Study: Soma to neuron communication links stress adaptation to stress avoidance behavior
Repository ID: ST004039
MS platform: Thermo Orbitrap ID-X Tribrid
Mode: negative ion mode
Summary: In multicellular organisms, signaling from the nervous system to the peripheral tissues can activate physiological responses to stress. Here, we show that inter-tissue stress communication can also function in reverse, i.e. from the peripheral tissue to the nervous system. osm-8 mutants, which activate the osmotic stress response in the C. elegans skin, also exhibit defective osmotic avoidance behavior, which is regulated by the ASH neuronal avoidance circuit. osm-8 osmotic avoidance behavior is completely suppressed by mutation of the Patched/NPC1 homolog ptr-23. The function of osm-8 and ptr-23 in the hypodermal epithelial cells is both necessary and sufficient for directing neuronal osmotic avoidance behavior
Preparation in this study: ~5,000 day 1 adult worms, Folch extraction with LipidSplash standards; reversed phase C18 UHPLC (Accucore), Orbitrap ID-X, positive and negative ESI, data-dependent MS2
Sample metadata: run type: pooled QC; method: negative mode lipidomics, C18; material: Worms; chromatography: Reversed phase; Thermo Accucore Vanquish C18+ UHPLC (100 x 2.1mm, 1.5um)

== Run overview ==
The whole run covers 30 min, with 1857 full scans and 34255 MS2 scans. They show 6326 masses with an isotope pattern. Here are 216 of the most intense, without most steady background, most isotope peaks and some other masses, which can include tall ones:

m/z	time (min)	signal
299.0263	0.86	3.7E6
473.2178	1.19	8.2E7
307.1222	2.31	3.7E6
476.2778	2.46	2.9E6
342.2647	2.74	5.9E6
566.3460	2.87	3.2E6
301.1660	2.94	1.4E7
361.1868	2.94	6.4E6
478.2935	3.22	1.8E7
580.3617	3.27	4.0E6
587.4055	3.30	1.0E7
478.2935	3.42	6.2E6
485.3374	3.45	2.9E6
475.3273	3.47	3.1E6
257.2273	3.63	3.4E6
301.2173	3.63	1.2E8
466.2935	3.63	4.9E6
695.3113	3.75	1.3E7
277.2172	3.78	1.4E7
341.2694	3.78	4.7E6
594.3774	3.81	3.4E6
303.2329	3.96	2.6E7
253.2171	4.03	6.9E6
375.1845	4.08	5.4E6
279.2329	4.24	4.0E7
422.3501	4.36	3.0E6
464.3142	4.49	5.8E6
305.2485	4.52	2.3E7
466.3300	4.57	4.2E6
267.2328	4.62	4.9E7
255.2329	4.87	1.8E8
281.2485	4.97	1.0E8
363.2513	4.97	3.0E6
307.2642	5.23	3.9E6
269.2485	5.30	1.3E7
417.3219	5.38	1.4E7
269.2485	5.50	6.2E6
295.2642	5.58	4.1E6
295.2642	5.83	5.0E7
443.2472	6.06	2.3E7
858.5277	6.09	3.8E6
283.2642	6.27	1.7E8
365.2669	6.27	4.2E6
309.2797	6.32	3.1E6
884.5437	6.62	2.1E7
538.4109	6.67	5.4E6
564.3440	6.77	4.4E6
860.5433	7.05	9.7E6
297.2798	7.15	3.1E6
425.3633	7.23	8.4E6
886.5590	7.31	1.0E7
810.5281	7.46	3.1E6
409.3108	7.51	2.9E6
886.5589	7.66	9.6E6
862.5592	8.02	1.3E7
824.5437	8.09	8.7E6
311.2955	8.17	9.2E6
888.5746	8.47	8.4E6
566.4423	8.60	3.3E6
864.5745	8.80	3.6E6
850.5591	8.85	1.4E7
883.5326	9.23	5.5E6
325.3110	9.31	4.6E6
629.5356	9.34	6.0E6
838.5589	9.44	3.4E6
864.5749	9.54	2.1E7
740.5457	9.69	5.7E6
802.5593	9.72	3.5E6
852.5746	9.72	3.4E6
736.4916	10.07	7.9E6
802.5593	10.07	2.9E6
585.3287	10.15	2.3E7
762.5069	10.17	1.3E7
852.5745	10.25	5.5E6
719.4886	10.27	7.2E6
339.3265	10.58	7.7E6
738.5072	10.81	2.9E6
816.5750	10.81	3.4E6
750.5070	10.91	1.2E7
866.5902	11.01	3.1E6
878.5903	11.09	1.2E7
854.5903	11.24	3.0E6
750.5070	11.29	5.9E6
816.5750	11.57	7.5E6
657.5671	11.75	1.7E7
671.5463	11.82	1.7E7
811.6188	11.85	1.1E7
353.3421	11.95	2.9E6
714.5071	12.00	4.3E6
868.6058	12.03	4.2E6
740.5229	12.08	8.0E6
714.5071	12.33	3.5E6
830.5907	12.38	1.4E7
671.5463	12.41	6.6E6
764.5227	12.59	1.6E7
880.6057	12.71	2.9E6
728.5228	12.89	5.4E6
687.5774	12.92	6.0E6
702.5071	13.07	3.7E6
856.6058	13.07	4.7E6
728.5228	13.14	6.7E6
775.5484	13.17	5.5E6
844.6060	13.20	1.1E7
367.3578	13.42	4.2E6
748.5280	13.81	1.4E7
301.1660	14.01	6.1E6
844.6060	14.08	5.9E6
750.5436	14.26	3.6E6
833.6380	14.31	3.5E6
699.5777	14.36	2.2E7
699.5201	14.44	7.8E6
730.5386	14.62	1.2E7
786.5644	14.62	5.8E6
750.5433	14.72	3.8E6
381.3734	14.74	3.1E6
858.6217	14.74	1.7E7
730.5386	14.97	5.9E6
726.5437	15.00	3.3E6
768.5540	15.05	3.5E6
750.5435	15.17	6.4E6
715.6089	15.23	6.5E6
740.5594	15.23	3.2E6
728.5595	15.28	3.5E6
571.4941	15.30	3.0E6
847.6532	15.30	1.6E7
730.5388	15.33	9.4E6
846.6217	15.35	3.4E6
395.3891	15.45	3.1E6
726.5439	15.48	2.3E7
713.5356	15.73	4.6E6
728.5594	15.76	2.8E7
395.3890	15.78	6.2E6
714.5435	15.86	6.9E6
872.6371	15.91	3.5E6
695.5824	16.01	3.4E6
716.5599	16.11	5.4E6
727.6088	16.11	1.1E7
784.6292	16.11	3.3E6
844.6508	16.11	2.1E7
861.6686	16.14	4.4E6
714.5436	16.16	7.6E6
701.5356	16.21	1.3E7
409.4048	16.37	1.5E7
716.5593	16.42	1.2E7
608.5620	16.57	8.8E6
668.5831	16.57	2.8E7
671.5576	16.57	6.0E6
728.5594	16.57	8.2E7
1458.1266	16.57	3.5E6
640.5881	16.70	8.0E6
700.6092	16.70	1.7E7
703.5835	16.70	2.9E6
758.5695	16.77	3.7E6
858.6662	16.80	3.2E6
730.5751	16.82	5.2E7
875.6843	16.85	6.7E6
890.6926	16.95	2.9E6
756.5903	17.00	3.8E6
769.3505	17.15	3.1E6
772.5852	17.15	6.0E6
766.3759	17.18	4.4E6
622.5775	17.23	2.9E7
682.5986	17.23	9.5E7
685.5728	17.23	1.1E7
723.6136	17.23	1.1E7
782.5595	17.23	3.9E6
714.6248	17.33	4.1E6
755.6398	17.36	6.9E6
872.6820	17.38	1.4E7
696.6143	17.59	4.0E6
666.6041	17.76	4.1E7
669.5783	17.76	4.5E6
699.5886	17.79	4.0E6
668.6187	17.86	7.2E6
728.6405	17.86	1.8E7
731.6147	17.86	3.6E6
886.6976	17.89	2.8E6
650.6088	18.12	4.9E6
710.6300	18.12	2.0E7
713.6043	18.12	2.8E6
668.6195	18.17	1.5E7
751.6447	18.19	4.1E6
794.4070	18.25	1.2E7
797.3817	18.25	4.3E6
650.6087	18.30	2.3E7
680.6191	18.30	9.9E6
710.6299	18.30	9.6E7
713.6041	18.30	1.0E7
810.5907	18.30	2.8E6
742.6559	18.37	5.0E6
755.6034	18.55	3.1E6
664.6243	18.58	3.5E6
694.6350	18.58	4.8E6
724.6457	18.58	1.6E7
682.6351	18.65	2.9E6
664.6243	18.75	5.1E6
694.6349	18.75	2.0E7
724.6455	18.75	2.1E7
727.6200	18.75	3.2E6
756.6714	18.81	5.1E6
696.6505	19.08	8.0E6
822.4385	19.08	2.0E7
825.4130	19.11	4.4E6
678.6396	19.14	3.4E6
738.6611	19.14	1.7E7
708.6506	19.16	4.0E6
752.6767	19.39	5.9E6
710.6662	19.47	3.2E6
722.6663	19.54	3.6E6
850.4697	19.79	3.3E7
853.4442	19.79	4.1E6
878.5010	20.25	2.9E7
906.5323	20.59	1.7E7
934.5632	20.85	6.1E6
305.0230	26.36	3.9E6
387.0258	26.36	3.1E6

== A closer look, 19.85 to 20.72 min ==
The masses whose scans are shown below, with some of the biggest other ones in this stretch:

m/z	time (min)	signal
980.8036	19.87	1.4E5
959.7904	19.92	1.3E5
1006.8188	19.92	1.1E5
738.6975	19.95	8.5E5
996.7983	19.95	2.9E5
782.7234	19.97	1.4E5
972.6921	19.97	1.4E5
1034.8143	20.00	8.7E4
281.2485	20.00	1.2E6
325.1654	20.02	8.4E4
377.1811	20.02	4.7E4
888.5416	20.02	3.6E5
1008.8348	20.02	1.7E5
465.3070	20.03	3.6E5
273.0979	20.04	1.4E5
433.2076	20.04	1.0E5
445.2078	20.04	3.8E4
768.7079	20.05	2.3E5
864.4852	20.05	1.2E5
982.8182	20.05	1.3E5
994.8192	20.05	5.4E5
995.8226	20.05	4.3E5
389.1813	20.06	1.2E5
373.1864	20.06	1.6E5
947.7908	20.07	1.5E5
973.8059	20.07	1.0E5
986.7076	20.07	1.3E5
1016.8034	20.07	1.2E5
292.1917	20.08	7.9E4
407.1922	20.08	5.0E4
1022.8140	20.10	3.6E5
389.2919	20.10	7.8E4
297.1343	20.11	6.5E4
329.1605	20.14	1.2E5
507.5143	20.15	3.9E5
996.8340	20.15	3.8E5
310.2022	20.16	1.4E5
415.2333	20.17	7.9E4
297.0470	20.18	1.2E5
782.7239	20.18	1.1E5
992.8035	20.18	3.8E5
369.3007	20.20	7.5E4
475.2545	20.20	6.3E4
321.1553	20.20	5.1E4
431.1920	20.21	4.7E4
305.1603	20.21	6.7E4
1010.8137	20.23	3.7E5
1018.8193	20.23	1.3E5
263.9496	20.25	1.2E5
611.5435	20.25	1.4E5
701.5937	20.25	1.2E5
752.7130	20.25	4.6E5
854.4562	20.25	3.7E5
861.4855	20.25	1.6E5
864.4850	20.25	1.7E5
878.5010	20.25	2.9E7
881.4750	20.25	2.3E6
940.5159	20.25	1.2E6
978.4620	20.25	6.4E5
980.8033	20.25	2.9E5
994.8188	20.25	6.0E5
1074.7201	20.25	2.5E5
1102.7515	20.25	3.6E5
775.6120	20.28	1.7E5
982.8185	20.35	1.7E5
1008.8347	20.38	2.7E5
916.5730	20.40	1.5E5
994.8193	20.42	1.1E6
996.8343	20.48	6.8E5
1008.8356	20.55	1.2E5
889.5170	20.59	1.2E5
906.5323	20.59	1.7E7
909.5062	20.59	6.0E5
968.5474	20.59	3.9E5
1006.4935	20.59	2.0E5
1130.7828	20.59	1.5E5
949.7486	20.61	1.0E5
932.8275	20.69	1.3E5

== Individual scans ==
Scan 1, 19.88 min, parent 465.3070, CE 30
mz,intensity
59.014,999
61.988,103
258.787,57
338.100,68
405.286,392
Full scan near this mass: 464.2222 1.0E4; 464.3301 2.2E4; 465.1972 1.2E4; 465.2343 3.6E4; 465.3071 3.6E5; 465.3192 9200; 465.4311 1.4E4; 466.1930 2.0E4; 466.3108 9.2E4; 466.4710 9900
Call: Losses from the precursor: C2H4O2 to 405.286. Candidate ion formulas, none certain: C24H41N4O5-, score 0.42. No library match.

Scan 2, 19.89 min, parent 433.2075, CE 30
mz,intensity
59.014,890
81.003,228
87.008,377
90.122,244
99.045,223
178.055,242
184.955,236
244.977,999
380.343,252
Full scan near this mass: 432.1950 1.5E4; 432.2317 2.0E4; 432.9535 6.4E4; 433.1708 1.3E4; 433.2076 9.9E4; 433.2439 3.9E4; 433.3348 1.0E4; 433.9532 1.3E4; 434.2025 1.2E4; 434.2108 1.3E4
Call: Ion formula probably C20H33O10-. This scan alone may not settle the call. Some main peaks are unassigned, so the spectrum may be mixed. The spectrum may be mixed.

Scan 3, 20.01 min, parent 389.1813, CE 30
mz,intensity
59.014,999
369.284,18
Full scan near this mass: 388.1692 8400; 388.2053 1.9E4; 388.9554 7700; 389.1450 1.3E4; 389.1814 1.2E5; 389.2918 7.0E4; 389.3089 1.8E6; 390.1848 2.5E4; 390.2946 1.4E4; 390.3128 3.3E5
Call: Ion formula probably C18H29O9-. The spectrum may be mixed.
Fragment ions:
  59.014 = C2H3O2-

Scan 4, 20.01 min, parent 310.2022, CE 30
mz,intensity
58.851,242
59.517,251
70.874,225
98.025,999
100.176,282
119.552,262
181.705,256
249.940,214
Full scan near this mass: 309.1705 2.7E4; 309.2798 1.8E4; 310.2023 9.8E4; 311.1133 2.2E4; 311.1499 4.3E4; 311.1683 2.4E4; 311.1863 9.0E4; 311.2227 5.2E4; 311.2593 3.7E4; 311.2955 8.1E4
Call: Ion formula C17H28NO4-; adduct and structure open. This scan alone may not settle the call. Some main peaks are unassigned, so the spectrum may be mixed.

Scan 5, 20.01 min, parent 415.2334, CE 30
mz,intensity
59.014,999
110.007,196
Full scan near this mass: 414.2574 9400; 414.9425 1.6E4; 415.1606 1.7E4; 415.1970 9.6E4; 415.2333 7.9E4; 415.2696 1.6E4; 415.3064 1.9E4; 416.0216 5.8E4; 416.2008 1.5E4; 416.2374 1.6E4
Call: Ion formula C21H35O8-; adduct and structure open. This scan alone may not settle the call. The spectrum may be mixed.
Fragment ions:
  59.014 = C2H3O2-

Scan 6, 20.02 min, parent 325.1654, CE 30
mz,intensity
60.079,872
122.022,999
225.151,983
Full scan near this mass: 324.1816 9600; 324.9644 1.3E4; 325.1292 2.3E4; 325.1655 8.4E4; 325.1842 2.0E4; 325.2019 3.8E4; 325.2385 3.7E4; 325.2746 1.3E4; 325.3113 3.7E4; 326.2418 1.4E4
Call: Ion formula probably C17H25O6-. This ion alone may not settle the call. The spectrum may be mixed.

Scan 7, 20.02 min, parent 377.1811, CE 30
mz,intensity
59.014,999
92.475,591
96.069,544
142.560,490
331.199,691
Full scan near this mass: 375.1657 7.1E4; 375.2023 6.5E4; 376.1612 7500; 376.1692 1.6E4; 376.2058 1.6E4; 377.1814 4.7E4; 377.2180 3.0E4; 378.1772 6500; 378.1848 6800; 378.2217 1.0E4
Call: Ion formula probably C17H29O9-. Some main peaks are unassigned, so the spectrum may be mixed.

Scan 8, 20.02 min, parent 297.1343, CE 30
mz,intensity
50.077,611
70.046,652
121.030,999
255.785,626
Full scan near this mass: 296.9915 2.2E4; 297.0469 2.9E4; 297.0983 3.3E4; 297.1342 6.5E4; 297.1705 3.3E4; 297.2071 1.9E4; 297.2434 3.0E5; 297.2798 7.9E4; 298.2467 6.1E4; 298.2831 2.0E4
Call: Ion formula probably C15H21O6-. This scan alone may not settle the call. The spectrum may be mixed.

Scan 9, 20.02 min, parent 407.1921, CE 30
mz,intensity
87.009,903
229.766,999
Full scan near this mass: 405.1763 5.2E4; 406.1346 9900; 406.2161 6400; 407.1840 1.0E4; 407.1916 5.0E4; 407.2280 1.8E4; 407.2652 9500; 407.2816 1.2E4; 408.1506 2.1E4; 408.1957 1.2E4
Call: Ion formula C18H31O10-; adduct and structure open. This scan alone may not settle the call. Some main peaks are unassigned, so the spectrum may be mixed. The spectrum may be mixed.

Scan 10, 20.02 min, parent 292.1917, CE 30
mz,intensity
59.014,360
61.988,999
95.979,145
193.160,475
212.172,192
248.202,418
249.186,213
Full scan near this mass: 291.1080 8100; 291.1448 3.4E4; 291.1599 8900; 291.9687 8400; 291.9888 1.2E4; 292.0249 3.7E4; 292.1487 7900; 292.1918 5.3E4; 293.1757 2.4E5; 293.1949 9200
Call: Ion formula probably C17H26NO3-. This ion alone may not settle the call. The spectrum may be mixed.
Fragment ions:
  59.014 = C2H3O2-
  193.160 = C13H21O- (C4H5NO2 lost)
  248.202 = C16H26NO- (CO2 lost)
  249.186 = C16H25O2- (HNCO lost)

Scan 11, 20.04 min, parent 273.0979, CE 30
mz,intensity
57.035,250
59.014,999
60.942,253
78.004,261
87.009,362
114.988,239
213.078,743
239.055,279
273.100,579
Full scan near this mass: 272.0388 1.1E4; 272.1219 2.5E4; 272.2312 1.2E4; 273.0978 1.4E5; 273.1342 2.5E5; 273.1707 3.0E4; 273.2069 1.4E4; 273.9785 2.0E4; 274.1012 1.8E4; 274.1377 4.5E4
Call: Losses from the precursor: C2H4O2 to 213.078. Formula: undetermined. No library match. The spectrum may be mixed.

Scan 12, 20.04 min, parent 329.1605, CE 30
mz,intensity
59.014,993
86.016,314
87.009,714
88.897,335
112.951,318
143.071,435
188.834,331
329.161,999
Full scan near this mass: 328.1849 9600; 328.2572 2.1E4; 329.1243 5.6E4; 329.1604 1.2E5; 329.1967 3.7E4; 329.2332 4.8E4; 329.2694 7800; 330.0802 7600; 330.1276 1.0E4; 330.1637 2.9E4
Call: Ion formula C16H25O7-; adduct and structure open. This scan alone may not settle the call. The spectrum may be mixed.
Fragment ions:
  59.014 = C2H3O2-
  87.009 = C3H3O3-
  143.071 = C7H11O3- (C9H14O4 lost)
  329.161 = C16H25O7- (precursor)

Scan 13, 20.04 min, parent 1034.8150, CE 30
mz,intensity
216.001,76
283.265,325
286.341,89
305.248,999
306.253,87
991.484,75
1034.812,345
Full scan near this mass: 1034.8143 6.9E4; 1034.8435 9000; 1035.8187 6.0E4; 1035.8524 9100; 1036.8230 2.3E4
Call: C61H113NO9P-; most likely C61H114NO9P as [M-H]-. No structure assigned. Likely class: Glycerophospholipids.
Fragment ions:
  283.265 = C18H35O2-
  305.248 = C20H33O2-
  1034.812 = C61H113NO9P- (precursor)

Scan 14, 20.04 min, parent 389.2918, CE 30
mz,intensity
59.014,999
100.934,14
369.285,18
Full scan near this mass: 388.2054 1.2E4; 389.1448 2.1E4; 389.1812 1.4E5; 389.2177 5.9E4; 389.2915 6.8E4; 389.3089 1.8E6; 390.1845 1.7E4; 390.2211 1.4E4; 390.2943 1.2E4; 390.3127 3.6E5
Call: Ion formula C21H41O6-; adduct and structure open. This scan alone may not settle the call. The spectrum may be mixed.
Fragment ions:
  59.014 = C2H3O2-

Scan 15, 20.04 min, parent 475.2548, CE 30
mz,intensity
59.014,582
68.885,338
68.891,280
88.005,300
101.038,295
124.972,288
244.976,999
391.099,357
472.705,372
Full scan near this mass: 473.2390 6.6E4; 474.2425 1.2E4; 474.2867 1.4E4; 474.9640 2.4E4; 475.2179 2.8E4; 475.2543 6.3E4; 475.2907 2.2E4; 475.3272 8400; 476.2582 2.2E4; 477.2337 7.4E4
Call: Ion formula probably C23H39O10-. This ion alone may not settle the call. Some main peaks are unassigned, so the spectrum may be mixed. The spectrum may be mixed.

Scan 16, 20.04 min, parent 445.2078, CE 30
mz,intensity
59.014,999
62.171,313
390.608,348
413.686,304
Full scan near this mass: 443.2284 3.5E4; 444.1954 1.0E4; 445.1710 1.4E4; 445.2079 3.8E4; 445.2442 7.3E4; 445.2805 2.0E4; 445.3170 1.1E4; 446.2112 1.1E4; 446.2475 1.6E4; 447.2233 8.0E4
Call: Ion formula probably C21H33O10-. This scan alone may not settle the call. The spectrum may be mixed.
Fragment ions:
  59.014 = C2H3O2-

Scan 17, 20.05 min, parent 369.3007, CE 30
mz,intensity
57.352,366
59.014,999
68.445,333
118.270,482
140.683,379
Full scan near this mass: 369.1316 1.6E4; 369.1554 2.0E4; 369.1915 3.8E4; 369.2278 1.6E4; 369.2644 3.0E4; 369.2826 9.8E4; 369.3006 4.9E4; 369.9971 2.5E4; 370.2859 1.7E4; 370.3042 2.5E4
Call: Ion formula C22H41O4-; adduct and structure open. This scan alone may not settle the call. The spectrum may be mixed.

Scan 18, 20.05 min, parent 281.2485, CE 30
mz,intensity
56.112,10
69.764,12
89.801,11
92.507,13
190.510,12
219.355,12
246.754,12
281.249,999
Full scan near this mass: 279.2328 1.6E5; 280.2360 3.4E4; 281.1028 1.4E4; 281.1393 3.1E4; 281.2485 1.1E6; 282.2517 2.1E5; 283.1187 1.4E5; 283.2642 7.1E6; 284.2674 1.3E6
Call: Ion formula probably C18H33O2-. Possibly formed in the source.

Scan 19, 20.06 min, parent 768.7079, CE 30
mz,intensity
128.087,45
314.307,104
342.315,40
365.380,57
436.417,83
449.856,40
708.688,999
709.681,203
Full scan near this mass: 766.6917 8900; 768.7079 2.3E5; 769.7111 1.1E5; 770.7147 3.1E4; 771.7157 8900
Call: C47H94NO6-; most likely C45H91NO4 as [M+CH3COO]-. No structure assigned. Likely class: Sphingolipids.
Fragment ions:
  314.307 = C19H40NO2-
  436.417 = C28H54NO2-
  708.688 = C45H90NO4- (C2H4O2 lost)

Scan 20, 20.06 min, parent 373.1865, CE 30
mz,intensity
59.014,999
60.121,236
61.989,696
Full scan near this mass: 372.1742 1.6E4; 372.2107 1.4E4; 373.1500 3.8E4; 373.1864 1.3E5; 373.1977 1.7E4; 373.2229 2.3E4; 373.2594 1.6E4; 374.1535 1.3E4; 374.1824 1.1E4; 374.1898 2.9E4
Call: Ion formula probably C18H29O8-. This scan alone may not settle the call.
Fragment ions:
  59.014 = C2H3O2-

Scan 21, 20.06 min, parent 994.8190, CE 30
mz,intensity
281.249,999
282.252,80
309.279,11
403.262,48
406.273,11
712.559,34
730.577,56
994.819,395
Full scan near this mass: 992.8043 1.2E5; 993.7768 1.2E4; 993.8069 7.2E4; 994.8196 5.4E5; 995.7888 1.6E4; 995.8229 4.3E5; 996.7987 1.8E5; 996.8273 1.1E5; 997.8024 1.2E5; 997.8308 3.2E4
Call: C59H113NO8P-; most likely C59H114NO8P as [M-H]-. No structure assigned. Likely class: Glycerophospholipids.
Structure candidates for C59H114NO8P [M-H]-, most likely first:
  CCCCCCCCC=CCCCCCCCC(=O)OC(COC=CCCCCCCCCCCCCCCCC)COP(=O)(O)OCCNC(=O)CCCCCCCCCCCCCCCCC (0.27)
  not listed (0.73)
Fragment ions:
  281.249 = C18H33O2-
  403.262 = C21H40O5P-
  730.577 = C41H81NO7P-
  994.819 = C59H113NO8P- (precursor)

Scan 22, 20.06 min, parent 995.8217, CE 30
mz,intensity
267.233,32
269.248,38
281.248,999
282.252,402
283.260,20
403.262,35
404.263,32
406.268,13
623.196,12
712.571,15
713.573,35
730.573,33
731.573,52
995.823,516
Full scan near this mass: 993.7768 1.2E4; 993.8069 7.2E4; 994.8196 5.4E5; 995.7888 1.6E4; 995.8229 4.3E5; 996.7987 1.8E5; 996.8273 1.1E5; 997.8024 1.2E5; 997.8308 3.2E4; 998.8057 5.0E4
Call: Tentatively CCCCCCC=CCCCCCCCCCC(=O)OC(COC=CCCCCCCCCCCCCCCCCCCCCCCCCCC)COP(=O)(O)OCCNC(=O)CCCCCCC or a related isomer (C59H114NO8P, [M-H]-). Likely class: Glycerophospholipids. The selected precursor is its M+1 isotope peak.

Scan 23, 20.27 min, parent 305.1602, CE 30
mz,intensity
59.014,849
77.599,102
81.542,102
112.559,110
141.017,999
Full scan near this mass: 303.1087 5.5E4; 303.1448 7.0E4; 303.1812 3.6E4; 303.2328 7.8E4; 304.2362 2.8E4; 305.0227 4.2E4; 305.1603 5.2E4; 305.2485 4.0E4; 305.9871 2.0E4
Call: Ion formula C14H25O7-; adduct and structure open. This ion alone may not settle the call. Some main peaks are unassigned, so the spectrum may be mixed. The spectrum may be mixed.

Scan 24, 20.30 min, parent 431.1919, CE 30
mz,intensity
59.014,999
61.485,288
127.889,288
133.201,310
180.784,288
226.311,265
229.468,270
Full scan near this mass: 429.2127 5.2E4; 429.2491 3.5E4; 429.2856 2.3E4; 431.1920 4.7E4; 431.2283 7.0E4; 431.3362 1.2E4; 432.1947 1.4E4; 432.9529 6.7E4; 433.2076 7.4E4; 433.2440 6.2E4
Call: Ion formula probably C20H31O10-. Some main peaks are unassigned, so the spectrum may be mixed. The spectrum may be mixed.

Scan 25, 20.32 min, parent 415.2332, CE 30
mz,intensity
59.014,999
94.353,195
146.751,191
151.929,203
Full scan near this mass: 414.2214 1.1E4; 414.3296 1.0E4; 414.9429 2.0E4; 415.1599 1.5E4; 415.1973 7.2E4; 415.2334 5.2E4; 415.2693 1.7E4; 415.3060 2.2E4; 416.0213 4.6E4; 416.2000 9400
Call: Ion formula C21H35O8-; adduct and structure open. This scan alone may not settle the call. The spectrum may be mixed.
Fragment ions:
  59.014 = C2H3O2-

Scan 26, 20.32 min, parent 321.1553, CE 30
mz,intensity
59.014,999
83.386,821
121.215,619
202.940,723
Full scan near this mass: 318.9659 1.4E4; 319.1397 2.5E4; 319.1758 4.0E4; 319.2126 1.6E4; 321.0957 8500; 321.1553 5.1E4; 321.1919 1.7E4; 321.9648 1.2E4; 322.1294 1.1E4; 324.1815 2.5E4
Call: Ion formula C14H25O8-; adduct and structure open. This scan alone may not settle the call. Some main peaks are unassigned, so the spectrum may be mixed.

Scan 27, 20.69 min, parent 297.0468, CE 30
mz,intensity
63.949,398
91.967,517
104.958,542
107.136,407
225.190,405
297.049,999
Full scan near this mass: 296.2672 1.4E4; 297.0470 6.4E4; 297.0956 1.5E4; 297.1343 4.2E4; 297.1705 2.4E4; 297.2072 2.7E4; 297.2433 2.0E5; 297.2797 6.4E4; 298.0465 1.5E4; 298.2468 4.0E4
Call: Reads as inorganic or metal-containing ion. The spectrum may be mixed.

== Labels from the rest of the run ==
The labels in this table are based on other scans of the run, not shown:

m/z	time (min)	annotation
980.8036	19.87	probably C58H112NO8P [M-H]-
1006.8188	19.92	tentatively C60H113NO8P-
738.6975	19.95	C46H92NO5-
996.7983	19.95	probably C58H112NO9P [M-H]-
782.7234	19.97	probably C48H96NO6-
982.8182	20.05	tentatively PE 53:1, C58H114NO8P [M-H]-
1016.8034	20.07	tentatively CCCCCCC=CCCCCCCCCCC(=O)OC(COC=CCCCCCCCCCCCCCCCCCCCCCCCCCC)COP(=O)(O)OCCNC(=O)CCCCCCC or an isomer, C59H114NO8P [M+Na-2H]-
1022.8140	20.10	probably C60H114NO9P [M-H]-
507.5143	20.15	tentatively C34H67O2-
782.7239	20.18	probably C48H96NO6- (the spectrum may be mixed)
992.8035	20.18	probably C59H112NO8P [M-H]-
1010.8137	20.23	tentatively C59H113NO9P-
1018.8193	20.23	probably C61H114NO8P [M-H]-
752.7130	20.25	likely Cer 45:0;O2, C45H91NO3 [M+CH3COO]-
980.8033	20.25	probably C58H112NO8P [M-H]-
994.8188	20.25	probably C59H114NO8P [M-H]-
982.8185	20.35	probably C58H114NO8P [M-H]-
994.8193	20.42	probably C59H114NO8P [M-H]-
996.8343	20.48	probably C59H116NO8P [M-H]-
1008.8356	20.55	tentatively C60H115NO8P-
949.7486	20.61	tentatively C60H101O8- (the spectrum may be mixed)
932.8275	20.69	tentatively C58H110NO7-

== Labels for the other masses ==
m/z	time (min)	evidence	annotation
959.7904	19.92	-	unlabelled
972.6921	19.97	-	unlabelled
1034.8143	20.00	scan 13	probably C61H114NO9P [M-H]-
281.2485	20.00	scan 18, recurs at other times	tentatively C18H33O2- (perhaps background, or a peak's tail)
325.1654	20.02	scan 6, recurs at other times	tentatively C17H25O6- (the spectrum may be mixed) (perhaps background, or a peak's tail)
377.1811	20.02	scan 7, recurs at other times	tentatively C17H29O9- (the spectrum may be mixed) (perhaps background, or a peak's tail)
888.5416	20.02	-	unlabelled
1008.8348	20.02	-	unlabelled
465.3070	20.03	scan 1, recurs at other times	unlabelled (perhaps background, or a peak's tail)
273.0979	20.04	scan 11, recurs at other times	unlabelled (perhaps background, or a peak's tail)
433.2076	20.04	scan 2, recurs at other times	tentatively C20H33O10- (the spectrum may be mixed) (perhaps background, or a peak's tail)
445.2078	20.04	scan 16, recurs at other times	tentatively C21H33O10- (the spectrum may be mixed) (perhaps background, or a peak's tail)
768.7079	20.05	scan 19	probably C45H91NO4 [M+CH3COO]-
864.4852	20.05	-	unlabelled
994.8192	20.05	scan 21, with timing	probably [M-H]- of the molecule that gives 1016.8034 (C59H114NO8P)
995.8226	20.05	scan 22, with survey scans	probably an isotope peak of 994.8192
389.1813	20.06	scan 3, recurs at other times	tentatively C18H29O9- (the spectrum may be mixed) (perhaps background, or a peak's tail)
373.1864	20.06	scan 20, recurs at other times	tentatively C18H29O8- (perhaps background, or a peak's tail)
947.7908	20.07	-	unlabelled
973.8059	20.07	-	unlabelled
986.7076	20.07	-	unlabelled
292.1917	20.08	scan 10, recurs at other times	tentatively C17H26NO3- (the spectrum may be mixed) (perhaps background, or a peak's tail)
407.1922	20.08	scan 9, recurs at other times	probably C18H31O10- (the spectrum may be mixed) (perhaps background, or a peak's tail)
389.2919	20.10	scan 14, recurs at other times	probably C21H41O6- (the spectrum may be mixed) (perhaps background, or a peak's tail)
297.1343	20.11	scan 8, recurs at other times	tentatively C15H21O6- (the spectrum may be mixed) (perhaps background, or a peak's tail)
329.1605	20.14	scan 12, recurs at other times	probably C16H25O7- (the spectrum may be mixed) (perhaps background, or a peak's tail)
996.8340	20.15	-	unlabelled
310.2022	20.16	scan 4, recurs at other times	probably C17H28NO4- (the spectrum may be mixed) (perhaps background, or a peak's tail)
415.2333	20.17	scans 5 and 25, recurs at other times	probably C21H35O8- (the spectrum may be mixed) (perhaps background, or a peak's tail)
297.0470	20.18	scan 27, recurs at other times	probably an inorganic or metal-containing ion (perhaps background, or a peak's tail)
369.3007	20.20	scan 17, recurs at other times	probably C22H41O4- (the spectrum may be mixed) (perhaps background, or a peak's tail)
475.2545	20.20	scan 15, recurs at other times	tentatively C23H39O10- (the spectrum may be mixed) (perhaps background, or a peak's tail)
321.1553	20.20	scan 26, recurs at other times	probably C14H25O8- (the spectrum may be mixed) (perhaps background, or a peak's tail)
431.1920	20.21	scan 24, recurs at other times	tentatively C20H31O10- (the spectrum may be mixed) (perhaps background, or a peak's tail)
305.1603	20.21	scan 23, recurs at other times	probably C14H25O7- (the spectrum may be mixed) (perhaps background, or a peak's tail)
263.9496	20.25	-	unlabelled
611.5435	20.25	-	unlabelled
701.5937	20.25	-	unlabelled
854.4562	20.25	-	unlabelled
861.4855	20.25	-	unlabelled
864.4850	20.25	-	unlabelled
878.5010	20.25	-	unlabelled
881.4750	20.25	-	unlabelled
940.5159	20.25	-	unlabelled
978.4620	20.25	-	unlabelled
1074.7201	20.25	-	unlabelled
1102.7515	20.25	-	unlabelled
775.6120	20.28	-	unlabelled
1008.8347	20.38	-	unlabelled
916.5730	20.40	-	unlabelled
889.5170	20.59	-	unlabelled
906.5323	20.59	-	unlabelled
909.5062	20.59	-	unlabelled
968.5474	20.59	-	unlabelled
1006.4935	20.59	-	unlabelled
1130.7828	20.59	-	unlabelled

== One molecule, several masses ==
- At 20.07 min, 2 masses probably come from one molecule, tentatively CCCCCCC=CCCCCCCCCCC(=O)OC(COC=CCCCCCCCCCCCCCCCCCCCCCCCCCC)COP(=O)(O)OCCNC(=O)CCCCCCC or an isomer (C59H114NO8P): 1016.8034 [M+Na-2H]- and 994.8192 [M-H]-.